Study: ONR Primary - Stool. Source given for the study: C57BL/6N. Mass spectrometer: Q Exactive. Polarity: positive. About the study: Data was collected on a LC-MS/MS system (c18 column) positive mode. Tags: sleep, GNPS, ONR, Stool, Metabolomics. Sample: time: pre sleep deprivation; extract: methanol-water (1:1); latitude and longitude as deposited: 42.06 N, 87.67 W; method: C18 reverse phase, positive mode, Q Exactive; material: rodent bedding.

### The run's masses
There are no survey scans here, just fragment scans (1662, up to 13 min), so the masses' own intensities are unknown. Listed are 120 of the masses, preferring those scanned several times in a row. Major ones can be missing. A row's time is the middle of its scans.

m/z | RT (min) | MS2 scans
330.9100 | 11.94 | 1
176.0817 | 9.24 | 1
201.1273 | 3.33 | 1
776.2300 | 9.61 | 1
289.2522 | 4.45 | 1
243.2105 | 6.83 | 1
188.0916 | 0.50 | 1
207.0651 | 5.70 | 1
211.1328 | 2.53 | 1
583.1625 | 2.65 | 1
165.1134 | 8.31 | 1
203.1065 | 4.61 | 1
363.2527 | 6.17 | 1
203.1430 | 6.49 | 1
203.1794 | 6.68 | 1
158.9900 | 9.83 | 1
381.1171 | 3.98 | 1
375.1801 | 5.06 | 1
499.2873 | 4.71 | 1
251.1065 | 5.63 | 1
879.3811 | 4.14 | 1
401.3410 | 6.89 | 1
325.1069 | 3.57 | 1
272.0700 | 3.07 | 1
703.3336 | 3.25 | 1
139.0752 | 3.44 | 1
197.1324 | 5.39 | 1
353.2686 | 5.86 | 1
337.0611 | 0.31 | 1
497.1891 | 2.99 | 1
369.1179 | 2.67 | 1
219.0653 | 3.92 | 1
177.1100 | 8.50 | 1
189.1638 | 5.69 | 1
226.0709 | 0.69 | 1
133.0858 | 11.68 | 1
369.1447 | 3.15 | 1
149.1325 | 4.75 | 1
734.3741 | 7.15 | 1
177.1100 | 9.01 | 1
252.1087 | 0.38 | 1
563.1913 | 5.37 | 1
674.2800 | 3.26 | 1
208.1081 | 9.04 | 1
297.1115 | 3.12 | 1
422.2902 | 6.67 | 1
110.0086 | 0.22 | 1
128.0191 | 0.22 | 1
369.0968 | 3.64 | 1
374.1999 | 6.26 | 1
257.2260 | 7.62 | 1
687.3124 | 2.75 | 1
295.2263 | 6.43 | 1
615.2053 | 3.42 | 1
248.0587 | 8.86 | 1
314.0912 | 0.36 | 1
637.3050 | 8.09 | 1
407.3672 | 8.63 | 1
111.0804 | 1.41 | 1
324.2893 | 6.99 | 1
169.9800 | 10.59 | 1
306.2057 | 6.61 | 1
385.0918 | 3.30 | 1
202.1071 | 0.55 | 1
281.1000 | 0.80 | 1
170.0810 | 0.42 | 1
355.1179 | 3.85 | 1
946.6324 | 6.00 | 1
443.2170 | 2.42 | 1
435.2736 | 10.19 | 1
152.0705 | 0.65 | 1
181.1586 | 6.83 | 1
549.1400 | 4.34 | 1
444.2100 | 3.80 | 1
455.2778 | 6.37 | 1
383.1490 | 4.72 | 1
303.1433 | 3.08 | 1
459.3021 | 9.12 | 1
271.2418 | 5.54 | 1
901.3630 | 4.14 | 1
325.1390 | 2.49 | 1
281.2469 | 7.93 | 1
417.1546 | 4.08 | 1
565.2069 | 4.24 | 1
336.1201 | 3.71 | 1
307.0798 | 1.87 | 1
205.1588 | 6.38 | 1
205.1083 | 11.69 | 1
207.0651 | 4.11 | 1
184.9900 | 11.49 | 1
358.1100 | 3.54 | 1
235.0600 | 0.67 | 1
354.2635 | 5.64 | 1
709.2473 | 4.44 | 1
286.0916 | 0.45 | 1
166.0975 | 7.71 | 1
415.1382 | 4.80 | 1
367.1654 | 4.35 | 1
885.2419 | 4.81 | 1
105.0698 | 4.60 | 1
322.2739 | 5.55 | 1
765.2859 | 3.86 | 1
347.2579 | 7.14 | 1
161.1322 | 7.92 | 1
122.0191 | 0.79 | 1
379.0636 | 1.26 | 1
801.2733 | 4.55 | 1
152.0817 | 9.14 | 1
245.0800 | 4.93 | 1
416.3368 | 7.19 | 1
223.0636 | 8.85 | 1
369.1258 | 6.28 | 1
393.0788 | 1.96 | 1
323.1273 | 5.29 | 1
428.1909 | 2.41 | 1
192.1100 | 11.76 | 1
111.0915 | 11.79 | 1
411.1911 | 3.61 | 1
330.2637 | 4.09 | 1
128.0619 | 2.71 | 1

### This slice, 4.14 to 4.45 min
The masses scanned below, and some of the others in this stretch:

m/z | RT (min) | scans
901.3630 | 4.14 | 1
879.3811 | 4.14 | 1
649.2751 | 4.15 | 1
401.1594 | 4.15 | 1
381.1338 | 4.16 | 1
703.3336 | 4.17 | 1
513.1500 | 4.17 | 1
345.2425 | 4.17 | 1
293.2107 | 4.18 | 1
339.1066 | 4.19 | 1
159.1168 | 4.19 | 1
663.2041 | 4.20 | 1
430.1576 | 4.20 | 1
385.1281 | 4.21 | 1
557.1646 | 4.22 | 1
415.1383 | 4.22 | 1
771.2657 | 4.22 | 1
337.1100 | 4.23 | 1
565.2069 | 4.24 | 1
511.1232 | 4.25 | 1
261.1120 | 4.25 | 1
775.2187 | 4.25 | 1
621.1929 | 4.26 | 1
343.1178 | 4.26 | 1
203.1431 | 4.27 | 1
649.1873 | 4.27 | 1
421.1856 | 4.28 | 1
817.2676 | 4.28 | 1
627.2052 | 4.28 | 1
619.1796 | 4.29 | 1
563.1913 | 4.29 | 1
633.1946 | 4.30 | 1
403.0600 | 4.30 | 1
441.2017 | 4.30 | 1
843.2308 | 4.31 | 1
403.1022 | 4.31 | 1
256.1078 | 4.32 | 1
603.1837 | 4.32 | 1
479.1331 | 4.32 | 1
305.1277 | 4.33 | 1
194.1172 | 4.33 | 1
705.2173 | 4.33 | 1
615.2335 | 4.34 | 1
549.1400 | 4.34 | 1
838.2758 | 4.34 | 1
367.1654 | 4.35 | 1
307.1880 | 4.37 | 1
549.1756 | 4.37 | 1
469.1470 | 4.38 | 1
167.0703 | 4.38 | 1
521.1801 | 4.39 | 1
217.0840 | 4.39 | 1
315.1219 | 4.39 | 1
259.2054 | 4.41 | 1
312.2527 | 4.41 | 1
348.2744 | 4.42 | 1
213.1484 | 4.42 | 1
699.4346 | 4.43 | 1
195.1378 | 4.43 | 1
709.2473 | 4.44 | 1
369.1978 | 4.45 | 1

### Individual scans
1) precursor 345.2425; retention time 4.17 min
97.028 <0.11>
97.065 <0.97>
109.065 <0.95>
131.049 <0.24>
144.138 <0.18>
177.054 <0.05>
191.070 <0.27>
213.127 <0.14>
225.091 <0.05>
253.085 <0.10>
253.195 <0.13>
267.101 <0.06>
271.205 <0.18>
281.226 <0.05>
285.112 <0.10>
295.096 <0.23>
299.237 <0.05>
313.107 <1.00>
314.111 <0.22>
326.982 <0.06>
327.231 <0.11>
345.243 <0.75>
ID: Likely formula C22H32O3 ([M+H]+, ion C22H33O3+). Likely class: Steroids and steroid derivatives.
Annotated peaks: 97.028 C5H5O2+; 97.065 C6H9O+; 109.065 C7H9O+; 131.049 C9H7O+; 177.054 C10H9O3+; 191.070 C11H11O3+; 213.127 C15H17O+; 253.195 C19H25+ (C3H8O3 lost); 271.205 C19H27O+ (C3H6O2 lost); 281.226 C21H29+ (CH2O2 + H2O lost); 299.237 C21H31O+ (CH2O2 lost); 327.231 C22H31O2+ (H2O lost); 345.243 precursor
Chance of each structure for C22H32O3 [M+H]+: 3-oxo-23,24-bisnor-4-cholenoate, CC(C(=O)O)C1CCC2C3CCC4=CC(=O)CCC4(C)C3CCC12C 0.28; Testosterone propionate, CCC(=O)OC1CCC2C3CC=C4CC(=O)CCC4(C)C3CCC12C 0.10; CC(O)(C=O)C1CCC2C3CCC4=CC(=O)CCC4(C)C3CCC21C 0.05; none of these 0.57

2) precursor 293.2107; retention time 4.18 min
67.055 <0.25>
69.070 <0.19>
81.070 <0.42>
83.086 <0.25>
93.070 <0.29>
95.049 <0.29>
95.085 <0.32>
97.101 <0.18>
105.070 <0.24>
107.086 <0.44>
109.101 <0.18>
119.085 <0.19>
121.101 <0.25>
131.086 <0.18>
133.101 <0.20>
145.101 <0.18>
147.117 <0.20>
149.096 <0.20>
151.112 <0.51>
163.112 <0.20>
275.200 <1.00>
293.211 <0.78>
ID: Ion formula C18H29O3+; adduct and structure open. Likely class: Fatty Acyls.
Annotated peaks: 67.055 C5H7+; 69.070 C5H9+; 81.070 C6H9+; 83.086 C6H11+; 93.070 C7H9+; 95.049 C6H7O+; 95.085 C7H11+; 97.101 C7H13+; 105.070 C8H9+; 107.086 C8H11+; 109.101 C8H13+; 119.085 C9H11+; 121.101 C9H13+; 131.086 C10H11+; 133.101 C10H13+; 145.101 C11H13+; 147.117 C11H15+; 149.096 C10H13O+; 151.112 C10H15O+; 163.112 C11H15O+; 275.200 C18H27O2+ (H2O lost); 293.211 precursor

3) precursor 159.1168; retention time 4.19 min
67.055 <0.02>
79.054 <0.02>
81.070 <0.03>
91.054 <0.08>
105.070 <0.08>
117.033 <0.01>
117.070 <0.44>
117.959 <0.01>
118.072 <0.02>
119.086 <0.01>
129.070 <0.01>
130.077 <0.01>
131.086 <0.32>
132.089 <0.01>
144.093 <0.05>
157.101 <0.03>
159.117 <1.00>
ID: Ion formula C12H15+; adduct and structure open.
Annotated peaks: 67.055 C5H7+ (C7H8 lost); 79.054 C6H7+ (C6H8 lost); 81.070 C6H9+ (C6H6 lost); 91.054 C7H7+ (C5H8 lost); 105.070 C8H9+ (C4H6 lost); 117.070 C9H9+ (C3H6 lost); 131.086 C10H11+ (C2H4 lost); 144.093 C11H12+•; 159.117 precursor

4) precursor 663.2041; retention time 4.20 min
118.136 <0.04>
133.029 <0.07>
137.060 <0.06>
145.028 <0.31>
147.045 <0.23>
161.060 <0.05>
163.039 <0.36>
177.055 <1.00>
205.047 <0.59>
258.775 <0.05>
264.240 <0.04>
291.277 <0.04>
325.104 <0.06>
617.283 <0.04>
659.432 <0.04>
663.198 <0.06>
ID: Ion formula probably C33H36NaO13+. Another ion of the same compound would help confirm this.
Annotated peaks: 133.029 C8H5O2+; 137.060 C8H9O2+; 145.028 C9H5O2+; 147.045 C9H7O2+; 161.060 C10H9O2+; 163.039 C9H7O3+; 177.055 C10H9O3+; 205.047 C9H10NaO4+; 325.104 C17H18NaO5+; 663.198 precursor

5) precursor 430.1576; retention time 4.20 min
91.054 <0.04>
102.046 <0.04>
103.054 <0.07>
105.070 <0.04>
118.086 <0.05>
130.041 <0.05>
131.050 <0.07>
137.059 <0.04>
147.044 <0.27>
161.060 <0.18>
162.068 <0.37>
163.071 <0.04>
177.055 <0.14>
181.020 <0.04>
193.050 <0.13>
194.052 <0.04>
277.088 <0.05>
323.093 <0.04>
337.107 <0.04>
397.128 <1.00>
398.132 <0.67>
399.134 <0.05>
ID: Mass differences fit CH4O to 398.132. By mass alone: 118.086 C5H12NO2+, 103.054 C8H7+. No confident formula. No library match.

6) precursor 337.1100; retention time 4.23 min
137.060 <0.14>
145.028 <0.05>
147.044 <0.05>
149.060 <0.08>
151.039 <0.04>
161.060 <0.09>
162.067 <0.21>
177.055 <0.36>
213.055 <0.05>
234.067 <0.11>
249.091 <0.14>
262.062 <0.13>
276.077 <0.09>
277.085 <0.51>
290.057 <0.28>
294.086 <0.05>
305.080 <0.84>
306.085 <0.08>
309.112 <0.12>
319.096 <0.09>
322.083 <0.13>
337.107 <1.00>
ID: Likely calcium adduct ion: CaC17H19N3O2+.

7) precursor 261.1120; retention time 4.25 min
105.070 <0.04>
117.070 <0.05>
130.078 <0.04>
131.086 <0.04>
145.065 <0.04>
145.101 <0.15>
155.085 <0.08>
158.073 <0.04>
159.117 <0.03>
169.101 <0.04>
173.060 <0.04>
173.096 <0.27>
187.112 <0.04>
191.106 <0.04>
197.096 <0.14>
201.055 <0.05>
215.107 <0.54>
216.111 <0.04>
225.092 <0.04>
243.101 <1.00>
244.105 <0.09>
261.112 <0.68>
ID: Likely formula C15H16O4 ([M+H]+, ion C15H17O4+).
Annotated peaks: 117.070 C9H9+; 145.065 C10H9O+; 145.101 C11H13+; 155.085 C12H11+; 173.060 C11H9O2+ (C4H8O2 lost); 173.096 C12H13O+ (C3H4O3 lost); 191.106 C12H15O2+ (C3H2O2 lost); 197.096 C14H13O+ (CH2O2 + H2O lost); 201.055 C12H9O3+ (C3H8O lost); 215.107 C14H15O2+ (CH2O2 lost); 225.092 C15H13O2+ (2 H2O lost); 243.101 C15H15O3+ (H2O lost); 261.112 precursor

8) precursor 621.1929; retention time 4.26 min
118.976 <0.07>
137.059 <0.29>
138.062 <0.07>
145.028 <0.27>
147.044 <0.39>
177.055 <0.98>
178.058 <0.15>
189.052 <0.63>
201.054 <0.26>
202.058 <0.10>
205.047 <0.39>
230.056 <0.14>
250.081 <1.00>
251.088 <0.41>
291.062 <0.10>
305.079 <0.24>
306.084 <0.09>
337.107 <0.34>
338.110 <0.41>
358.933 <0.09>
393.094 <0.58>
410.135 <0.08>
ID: Likely formula C31H34O12 ([M+Na]+, ion C31H34NaO12+). A better scan would help confirm this.
Annotated peaks: 137.059 C8H9O2+; 145.028 C9H5O2+; 147.044 C9H7O2+; 177.055 C10H9O3+; 189.052 C9H10NaO3+; 201.054 C12H9O3+; 205.047 C9H10NaO4+; 230.056 C11H11NaO4+•; 250.081 C11H15NaO5+•; 251.088 C11H16NaO5+; 291.062 C16H12NaO4+; 305.079 C17H14NaO4+; 337.107 C20H17O5+; 338.110 C27H14+•; 393.094 C20H18NaO7+
Chance of each structure for C31H34O12 [M+Na]+: COc1cc(C(O)C(CO)Oc2c(OC)cc(C3Oc4c(O)cc(C=CC=O)cc4C3CO)cc2OC)cc(OC)c1O (in silico) 0.11; COc1cc(C(O)C(CO)Oc2c(OC)cc(C3Oc4c(OC)cc(C=CC(=O)O)cc4C3CO)cc2OC)ccc1O (in silico) 0.03; none of these 0.86

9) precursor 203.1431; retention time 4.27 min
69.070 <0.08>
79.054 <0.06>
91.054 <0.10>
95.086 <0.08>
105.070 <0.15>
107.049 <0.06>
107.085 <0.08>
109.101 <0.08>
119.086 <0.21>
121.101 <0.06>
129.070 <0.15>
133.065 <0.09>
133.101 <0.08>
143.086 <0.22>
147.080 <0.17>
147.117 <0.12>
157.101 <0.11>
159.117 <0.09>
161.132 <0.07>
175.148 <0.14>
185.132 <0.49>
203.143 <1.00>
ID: Ion formula C14H19O+; adduct and structure open.
Annotated peaks: 69.070 C5H9+; 79.054 C6H7+; 91.054 C7H7+; 95.086 C7H11+; 105.070 C8H9+ (C6H10O lost); 107.049 C7H7O+ (C7H12 lost); 107.085 C8H11+ (C6H8O lost); 109.101 C8H13+ (C6H6O lost); 119.086 C9H11+ (C5H8O lost); 121.101 C9H13+ (C5H6O lost); 129.070 C10H9+ (C4H10O lost); 133.065 C9H9O+ (C5H10 lost); 133.101 C10H13+ (C4H6O lost); 143.086 C11H11+ (C3H8O lost); 147.080 C10H11O+ (C4H8 lost); 147.117 C11H15+ (C3H4O lost); 157.101 C12H13+ (C2H6O lost); 159.117 C12H15+ (C2H4O lost); 161.132 C12H17+ (C2H2O lost); 175.148 C13H19+ (CO lost); 185.132 C14H17+ (H2O lost); 203.143 precursor

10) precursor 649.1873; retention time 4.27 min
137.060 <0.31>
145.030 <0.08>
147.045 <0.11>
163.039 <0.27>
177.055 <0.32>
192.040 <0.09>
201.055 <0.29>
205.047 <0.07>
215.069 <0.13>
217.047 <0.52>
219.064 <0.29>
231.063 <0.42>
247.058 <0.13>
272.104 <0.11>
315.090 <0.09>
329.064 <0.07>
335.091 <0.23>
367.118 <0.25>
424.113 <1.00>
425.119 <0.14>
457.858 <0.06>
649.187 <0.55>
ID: Likely formula C32H34O13 ([M+Na]+, ion C32H34NaO13+). Another ion of the same compound would help confirm this.
Annotated peaks: 137.060 C8H9O2+; 147.045 C9H7O2+; 163.039 C9H7O3+; 177.055 C10H9O3+; 201.055 C12H9O3+; 205.047 C9H10NaO4+; 217.047 C10H10NaO4+; 219.064 C12H11O4+; 231.063 C11H12NaO4+; 247.058 C11H12NaO5+; 272.104 C16H16O4+•; 329.064 C15H14NaO7+; 335.091 C20H15O5+; 367.118 C21H19O6+; 424.113 C21H21NaO8+•; 425.119 C21H22NaO8+; 649.187 precursor

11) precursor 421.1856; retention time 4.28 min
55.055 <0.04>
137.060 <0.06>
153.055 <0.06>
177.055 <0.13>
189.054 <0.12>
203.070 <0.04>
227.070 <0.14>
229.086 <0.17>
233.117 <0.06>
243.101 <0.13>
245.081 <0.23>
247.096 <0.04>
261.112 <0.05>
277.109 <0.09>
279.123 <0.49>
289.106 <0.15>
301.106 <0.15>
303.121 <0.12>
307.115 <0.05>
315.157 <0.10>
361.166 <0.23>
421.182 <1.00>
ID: Mass differences fit C2H4O2 to 361.166. By mass alone: 137.060 C8H9O2+, 55.055 C4H7+. No confident formula. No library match.

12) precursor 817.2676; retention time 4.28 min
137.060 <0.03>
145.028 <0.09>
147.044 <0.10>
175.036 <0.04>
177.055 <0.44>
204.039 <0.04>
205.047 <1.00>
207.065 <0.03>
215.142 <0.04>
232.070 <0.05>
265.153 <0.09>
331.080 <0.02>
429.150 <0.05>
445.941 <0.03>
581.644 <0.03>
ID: Ion formula probably C41H46NaO16+.
Annotated peaks: 145.028 C9H5O2+; 147.044 C9H7O2+; 175.036 C8H8NaO3+; 177.055 C10H9O3+; 205.047 C9H10NaO4+; 429.150 C21H26NaO8+

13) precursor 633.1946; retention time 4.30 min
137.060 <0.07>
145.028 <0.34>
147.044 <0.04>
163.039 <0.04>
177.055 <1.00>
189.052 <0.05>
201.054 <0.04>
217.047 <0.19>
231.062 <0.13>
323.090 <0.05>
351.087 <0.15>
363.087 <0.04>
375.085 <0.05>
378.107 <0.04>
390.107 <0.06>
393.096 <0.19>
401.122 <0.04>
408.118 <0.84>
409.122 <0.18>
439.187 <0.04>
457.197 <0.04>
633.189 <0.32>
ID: Ion formula probably C32H34NaO12+. Another ion of the same compound would help confirm this.
Annotated peaks: 137.060 C8H9O2+; 145.028 C9H5O2+; 177.055 C10H9O3+; 189.052 C9H10NaO3+; 201.054 C12H9O3+; 217.047 C10H10NaO4+; 231.062 C11H12NaO4+; 323.090 C17H16NaO5+; 351.087 C20H15O6+; 375.085 C20H16NaO6+; 393.096 C22H17O7+; 408.118 C21H21NaO7+•; 439.187 C27H28NaO4+; 633.189 precursor

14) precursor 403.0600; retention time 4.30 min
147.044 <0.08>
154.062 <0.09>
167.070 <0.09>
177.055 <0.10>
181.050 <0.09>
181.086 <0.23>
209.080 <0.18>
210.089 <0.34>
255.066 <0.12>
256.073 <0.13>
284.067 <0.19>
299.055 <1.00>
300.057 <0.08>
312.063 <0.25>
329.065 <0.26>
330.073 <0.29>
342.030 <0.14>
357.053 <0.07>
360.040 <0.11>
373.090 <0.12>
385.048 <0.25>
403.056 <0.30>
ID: By mass alone: 167.070 C9H11O3+. Formula candidates: C18H15N2O7S+, score 0.17. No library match.

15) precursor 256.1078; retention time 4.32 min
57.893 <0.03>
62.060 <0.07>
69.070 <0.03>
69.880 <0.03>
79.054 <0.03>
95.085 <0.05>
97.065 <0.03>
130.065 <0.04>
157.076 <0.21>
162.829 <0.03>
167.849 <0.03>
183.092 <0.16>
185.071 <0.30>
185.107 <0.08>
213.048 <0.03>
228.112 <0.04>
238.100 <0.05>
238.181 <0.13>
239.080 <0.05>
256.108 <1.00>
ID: Tentatively 3-(1H-indol-3-ylmethylidene)-6-methylpiperazine-2,5-dione, CC1NC(=O)C(=Cc2c[nH]c3ccccc23)NC1=O (C14H13N3O2, [M+H]+). A better scan would help confirm this.
Annotated peaks: 62.060 C2H8NO+; 69.070 C5H9+; 79.054 C6H7+; 97.065 C6H9O+; 130.065 C9H8N+; 157.076 C10H9N2+ (C4H5NO2 lost); 183.092 C12H11N2+ (C2H3NO2 lost); 185.071 C11H9N2O+ (C3H5NO lost); 185.107 C12H13N2+ (C2HNO2 lost); 256.108 precursor
Chance of each structure for C14H13N3O2 [M+H]+: 3-(1H-indol-3-ylmethylidene)-6-methylpiperazine-2,5-dione, CC1NC(=O)C(=Cc2c[nH]c3ccccc23)NC1=O 0.59; CC12Cc3c([nH]c4ccccc34)CN1C(=O)NC2=O 0.03; none of these 0.38

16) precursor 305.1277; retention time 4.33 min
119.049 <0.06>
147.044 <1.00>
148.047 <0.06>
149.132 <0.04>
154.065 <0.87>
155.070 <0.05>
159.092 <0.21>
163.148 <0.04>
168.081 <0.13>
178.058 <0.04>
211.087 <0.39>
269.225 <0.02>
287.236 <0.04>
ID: Likely formula C19H16N2O2 ([M+H]+, ion C19H17N2O2+).
Annotated peaks: 119.049 C8H7O+; 147.044 C9H7O2+; 154.065 C11H8N+; 159.092 C10H11N2+; 168.081 C12H10N+; 211.087 C13H11N2O+ (C6H6O lost)
Chance of each structure for C19H18N2O3 [M+H-H2O]+: N-(p-Coumaroyl) serotonin, O=C(C=Cc1ccc(O)cc1)NCCc1c[nH]c2ccc(O)cc12 0.12; none of these 0.88

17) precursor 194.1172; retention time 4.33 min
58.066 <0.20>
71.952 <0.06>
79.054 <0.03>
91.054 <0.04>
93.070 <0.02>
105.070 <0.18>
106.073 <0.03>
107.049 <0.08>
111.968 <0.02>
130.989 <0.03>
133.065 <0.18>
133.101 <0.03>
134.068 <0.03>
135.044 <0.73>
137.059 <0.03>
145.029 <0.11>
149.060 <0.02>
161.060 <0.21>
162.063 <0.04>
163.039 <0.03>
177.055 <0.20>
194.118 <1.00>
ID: Likely formula C11H15NO2 ([M+H]+, ion C11H16NO2+).
Annotated peaks: 58.066 C3H8N+; 79.054 C6H7+; 91.054 C7H7+; 105.070 C8H9+ (C3H7NO2 lost); 107.049 C7H7O+ (C4H9NO lost); 133.065 C9H9O+ (C2H7NO lost); 133.101 C10H13+ (CH3NO2 lost); 135.044 C8H7O2+ (C3H9N lost); 194.118 precursor

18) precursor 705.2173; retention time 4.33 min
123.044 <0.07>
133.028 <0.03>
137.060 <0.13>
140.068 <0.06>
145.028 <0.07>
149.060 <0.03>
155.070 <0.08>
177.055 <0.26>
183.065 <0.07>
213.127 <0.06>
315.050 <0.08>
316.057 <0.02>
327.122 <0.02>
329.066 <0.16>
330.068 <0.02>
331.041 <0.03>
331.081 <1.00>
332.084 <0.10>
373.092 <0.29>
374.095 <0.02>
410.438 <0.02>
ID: Formula candidates: C37H37O14+, score 0.86. The first would be C37H36O14 as [M+H]+. Assuming C37H37O14+: assigned product ions: 373.092 C19H17O8+, 331.081 C17H15O7+, 329.066 C17H13O7+, 315.050 C16H11O7+, 213.127 C15H17O+, 183.065 C9H11O4+, 177.055 C10H9O3+, 155.070 C8H11O3+, 145.028 C9H5O2+, 137.060 C8H9O2+, 123.044 C7H7O2+. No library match.

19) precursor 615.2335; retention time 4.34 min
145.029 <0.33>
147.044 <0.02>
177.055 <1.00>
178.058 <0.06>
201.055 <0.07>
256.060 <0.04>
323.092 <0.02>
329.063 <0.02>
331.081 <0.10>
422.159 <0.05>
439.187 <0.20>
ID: Ion formula probably C34H35N2O9+.
Annotated peaks: 145.029 C9H5O2+; 177.055 C10H9O3+; 201.055 C12H9O3+; 256.060 C14H10NO4+; 331.081 C17H15O7+; 422.159 C24H24NO6+; 439.187 C24H27N2O6+

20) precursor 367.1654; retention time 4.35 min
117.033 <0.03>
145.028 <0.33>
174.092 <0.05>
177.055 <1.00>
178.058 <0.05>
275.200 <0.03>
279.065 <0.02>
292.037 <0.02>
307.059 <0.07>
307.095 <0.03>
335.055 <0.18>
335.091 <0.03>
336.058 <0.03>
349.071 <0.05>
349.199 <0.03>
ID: Tentatively COc1ccc2[nH]cc(CCNC(=O)C=Cc3ccc(O)c(OC)c3)c2c1 (C21H22N2O4, [M+H]+).
Annotated peaks: 145.028 C9H5O2+; 174.092 C11H12NO+; 177.055 C10H9O3+
Chance of each structure for C21H22N2O4 [M+H]+: COc1ccc2[nH]cc(CCNC(=O)C=Cc3ccc(O)c(OC)c3)c2c1 0.54; none of these 0.46

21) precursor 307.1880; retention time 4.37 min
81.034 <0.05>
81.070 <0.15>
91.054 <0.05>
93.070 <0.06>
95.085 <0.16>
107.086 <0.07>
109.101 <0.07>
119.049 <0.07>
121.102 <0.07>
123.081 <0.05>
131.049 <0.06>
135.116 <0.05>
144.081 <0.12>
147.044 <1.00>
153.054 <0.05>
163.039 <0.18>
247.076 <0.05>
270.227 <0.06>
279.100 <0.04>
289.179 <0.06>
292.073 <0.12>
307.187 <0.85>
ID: By mass alone: 144.081 C10H10N+, 135.116 C10H15+, 123.081 C8H11O+, 121.102 C9H13+, 109.101 C8H13+, 107.086 C8H11+, 95.085 C7H11+, 93.070 C7H9+, 81.070 C6H9+. Formula candidates: C16H28NaO4+, score 0.17. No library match.

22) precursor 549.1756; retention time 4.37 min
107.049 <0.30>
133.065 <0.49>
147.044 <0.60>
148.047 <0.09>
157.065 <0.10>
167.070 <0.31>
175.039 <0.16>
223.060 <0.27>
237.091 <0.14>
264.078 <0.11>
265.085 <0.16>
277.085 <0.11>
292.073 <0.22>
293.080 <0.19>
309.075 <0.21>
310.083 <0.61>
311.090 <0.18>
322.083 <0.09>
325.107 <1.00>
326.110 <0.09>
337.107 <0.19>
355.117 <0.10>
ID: Likely formula C30H28O10 ([M+H]+, ion C30H29O10+).
Annotated peaks: 107.049 C7H7O+; 133.065 C9H9O+; 147.044 C9H7O2+; 157.065 C11H9O+; 167.070 C9H11O3+; 175.039 C10H7O3+; 223.060 C11H11O5+; 237.091 C16H13O2+; 264.078 C17H12O3+•; 265.085 C17H13O3+; 277.085 C18H13O3+; 292.073 C18H12O4+•; 293.080 C18H13O4+; 309.075 C18H13O5+; 310.083 C18H14O5+•; 325.107 C19H17O5+; 337.107 C20H17O5+; 355.117 C20H19O6+

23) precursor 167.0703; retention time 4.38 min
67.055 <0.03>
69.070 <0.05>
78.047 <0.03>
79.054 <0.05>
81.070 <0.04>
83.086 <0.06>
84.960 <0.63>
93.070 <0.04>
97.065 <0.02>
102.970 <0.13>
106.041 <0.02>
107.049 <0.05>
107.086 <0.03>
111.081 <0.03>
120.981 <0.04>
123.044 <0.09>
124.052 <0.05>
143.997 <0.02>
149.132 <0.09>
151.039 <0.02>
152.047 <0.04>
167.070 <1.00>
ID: Ion formula probably C9H11O3+. Another ion of the same compound would help confirm this.

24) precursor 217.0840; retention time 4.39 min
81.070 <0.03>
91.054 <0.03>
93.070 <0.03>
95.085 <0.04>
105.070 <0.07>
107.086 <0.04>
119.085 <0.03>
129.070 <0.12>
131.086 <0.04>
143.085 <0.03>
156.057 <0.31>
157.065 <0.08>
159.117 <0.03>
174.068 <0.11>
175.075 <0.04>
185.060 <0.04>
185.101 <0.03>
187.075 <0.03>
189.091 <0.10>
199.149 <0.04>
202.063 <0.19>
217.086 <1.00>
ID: Likely formula C13H12O3 ([M+H]+, ion C13H13O3+).
Annotated peaks: 81.070 C6H9+; 91.054 C7H7+; 93.070 C7H9+; 105.070 C8H9+; 119.085 C9H11+ (C4H2O3 lost); 129.070 C10H9+ (C3H4O3 lost); 131.086 C10H11+ (C3H2O3 lost); 143.085 C11H11+ (C2H2O3 lost); 156.057 C11H8O+•; 157.065 C11H9O+ (C2H4O2 lost); 174.068 C11H10O2+•; 175.075 C11H11O2+ (C2H2O lost); 185.060 C12H9O2+ (CH4O lost); 187.075 C12H11O2+ (CH2O lost); 189.091 C12H13O2+ (CO lost); 202.063 C12H10O3+•; 217.086 precursor

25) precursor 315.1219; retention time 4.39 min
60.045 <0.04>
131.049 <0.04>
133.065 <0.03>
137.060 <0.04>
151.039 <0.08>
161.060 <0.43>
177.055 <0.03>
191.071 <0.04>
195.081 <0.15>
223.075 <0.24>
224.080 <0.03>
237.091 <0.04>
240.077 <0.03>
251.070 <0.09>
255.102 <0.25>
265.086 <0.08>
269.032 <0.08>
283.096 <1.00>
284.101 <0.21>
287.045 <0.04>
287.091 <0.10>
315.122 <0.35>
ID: Mass differences fit CH4O to 283.096, C2H4O2 to 255.102. Formula candidates: C18H19O5+, score 0.76. The first would be C18H18O5 as [M+H]+. Assuming C18H19O5+: fragments: 287.091 C16H15O5+, 283.096 C17H15O4+, 265.086 C17H13O3+, 255.102 C16H15O3+, 251.070 C16H11O3+, 223.075 C15H11O2+, 195.081 C14H11O+, 191.071 C11H11O3+, 161.060 C10H9O2+, 151.039 C8H7O3+, 137.060 C8H9O2+, 131.049 C9H7O+. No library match.

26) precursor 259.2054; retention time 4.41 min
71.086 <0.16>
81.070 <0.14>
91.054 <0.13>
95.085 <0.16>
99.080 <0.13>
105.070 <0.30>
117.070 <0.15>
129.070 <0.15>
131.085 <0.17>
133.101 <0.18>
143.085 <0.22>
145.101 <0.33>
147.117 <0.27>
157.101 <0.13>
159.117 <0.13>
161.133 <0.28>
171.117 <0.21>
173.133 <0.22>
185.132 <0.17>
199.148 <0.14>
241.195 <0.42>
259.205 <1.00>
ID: Ion formula C18H27O+; adduct and structure open. Likely class: Fatty Acyls.
Annotated peaks: 71.086 C5H11+; 81.070 C6H9+; 91.054 C7H7+; 95.085 C7H11+; 99.080 C6H11O+; 105.070 C8H9+; 117.070 C9H9+; 129.070 C10H9+; 131.085 C10H11+; 133.101 C10H13+; 143.085 C11H11+; 145.101 C11H13+; 147.117 C11H15+; 157.101 C12H13+; 159.117 C12H15+; 161.133 C12H17+ (C6H10O lost); 171.117 C13H15+ (C5H12O lost); 173.133 C13H17+ (C5H10O lost); 185.132 C14H17+ (C4H10O lost); 199.148 C15H19+ (C3H8O lost); 241.195 C18H25+ (H2O lost); 259.205 precursor

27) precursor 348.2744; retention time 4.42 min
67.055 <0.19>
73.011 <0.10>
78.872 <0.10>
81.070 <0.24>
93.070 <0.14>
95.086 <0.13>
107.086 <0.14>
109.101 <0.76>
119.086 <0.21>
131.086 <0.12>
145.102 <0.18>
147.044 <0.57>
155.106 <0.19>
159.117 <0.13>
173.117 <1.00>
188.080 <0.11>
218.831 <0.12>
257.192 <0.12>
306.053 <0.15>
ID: Probably FA 18:1;O3, C18H34O5, as [M+NH4]+.
Annotated peaks: 67.055 C5H7+; 81.070 C6H9+; 93.070 C7H9+; 95.086 C7H11+; 107.086 C8H11+; 109.101 C8H13+; 119.086 C9H11+; 131.086 C10H11+; 155.106 C9H15O2+; 159.117 C12H15+; 173.117 C9H17O3+

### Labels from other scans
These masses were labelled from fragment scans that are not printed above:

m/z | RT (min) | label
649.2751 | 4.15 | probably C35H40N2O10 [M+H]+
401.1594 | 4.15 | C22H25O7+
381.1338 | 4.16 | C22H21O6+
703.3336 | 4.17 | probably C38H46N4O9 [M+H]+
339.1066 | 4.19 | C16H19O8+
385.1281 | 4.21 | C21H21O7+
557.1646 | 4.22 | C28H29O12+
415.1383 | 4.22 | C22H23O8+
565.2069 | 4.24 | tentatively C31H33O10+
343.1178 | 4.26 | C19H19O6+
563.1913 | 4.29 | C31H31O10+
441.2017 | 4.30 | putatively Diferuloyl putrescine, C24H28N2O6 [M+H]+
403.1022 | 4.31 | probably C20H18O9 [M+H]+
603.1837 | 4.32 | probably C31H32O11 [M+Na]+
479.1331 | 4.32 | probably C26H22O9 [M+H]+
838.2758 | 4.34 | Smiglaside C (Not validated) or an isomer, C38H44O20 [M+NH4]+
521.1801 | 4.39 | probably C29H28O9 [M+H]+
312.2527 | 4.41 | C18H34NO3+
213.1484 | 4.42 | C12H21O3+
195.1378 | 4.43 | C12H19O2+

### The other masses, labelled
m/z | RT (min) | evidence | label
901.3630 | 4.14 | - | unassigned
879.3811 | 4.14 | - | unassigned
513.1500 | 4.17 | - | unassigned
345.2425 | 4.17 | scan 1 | probably C22H32O3 [M+H]+
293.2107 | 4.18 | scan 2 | C18H29O3+
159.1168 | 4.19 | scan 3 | C12H15+
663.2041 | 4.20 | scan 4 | tentatively C33H36NaO13+
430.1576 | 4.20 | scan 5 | unassigned
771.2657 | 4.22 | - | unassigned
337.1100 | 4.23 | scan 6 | probably a calcium adduct ion
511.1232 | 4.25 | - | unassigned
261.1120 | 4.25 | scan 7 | probably C15H16O4 [M+H]+
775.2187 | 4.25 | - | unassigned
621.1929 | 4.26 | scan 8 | probably C31H34O12 [M+Na]+
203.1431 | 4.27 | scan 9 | C14H19O+
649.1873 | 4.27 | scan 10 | probably C32H34O13 [M+Na]+
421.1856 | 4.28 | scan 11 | unassigned
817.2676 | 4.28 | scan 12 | tentatively C41H46NaO16+
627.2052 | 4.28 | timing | probably [M+H]+ of the molecule that gives 649.1873 (C32H34O13)
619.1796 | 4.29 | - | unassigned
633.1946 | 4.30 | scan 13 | tentatively C32H34NaO12+
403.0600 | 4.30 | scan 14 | unassigned
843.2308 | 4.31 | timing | probably [M+Na]+ of the molecule that gives 838.2758 (Smiglaside C (Not validated) or an isomer)
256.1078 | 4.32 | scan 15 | tentatively 3-(1H-indol-3-ylmethylidene)-6-methylpiperazine-2,5-dione, C14H13N3O2 [M+H]+
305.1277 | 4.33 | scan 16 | probably C19H16N2O2 [M+H]+
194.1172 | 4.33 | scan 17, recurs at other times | probably C11H15NO2 [M+H]+ (perhaps background, or a peak's tail)
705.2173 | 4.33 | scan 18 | unassigned
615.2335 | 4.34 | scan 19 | tentatively C34H35N2O9+
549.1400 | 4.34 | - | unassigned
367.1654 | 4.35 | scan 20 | tentatively COc1ccc2[nH]cc(CCNC(=O)C=Cc3ccc(O)c(OC)c3)c2c1, C21H22N2O4 [M+H]+
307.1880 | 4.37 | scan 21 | unassigned
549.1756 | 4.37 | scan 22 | probably C30H28O10 [M+H]+
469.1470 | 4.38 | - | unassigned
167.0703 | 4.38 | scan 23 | tentatively C9H11O3+
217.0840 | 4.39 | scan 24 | probably C13H12O3 [M+H]+
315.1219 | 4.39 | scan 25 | unassigned
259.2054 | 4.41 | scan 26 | C18H27O+
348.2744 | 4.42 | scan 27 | likely FA 18:1;O3, C18H34O5 [M+NH4]+
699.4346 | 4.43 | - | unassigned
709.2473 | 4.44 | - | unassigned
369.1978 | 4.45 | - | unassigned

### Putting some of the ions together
- At 4.27 min, 2 masses probably come from one molecule, C32H34O13: 649.1873 [M+Na]+ and 627.2052 [M+H]+.
- At 4.34 min, 2 masses probably come from one molecule, Smiglaside C (Not validated) or an isomer (C38H44O20): 838.2758 [M+NH4]+ and 843.2308 [M+Na]+.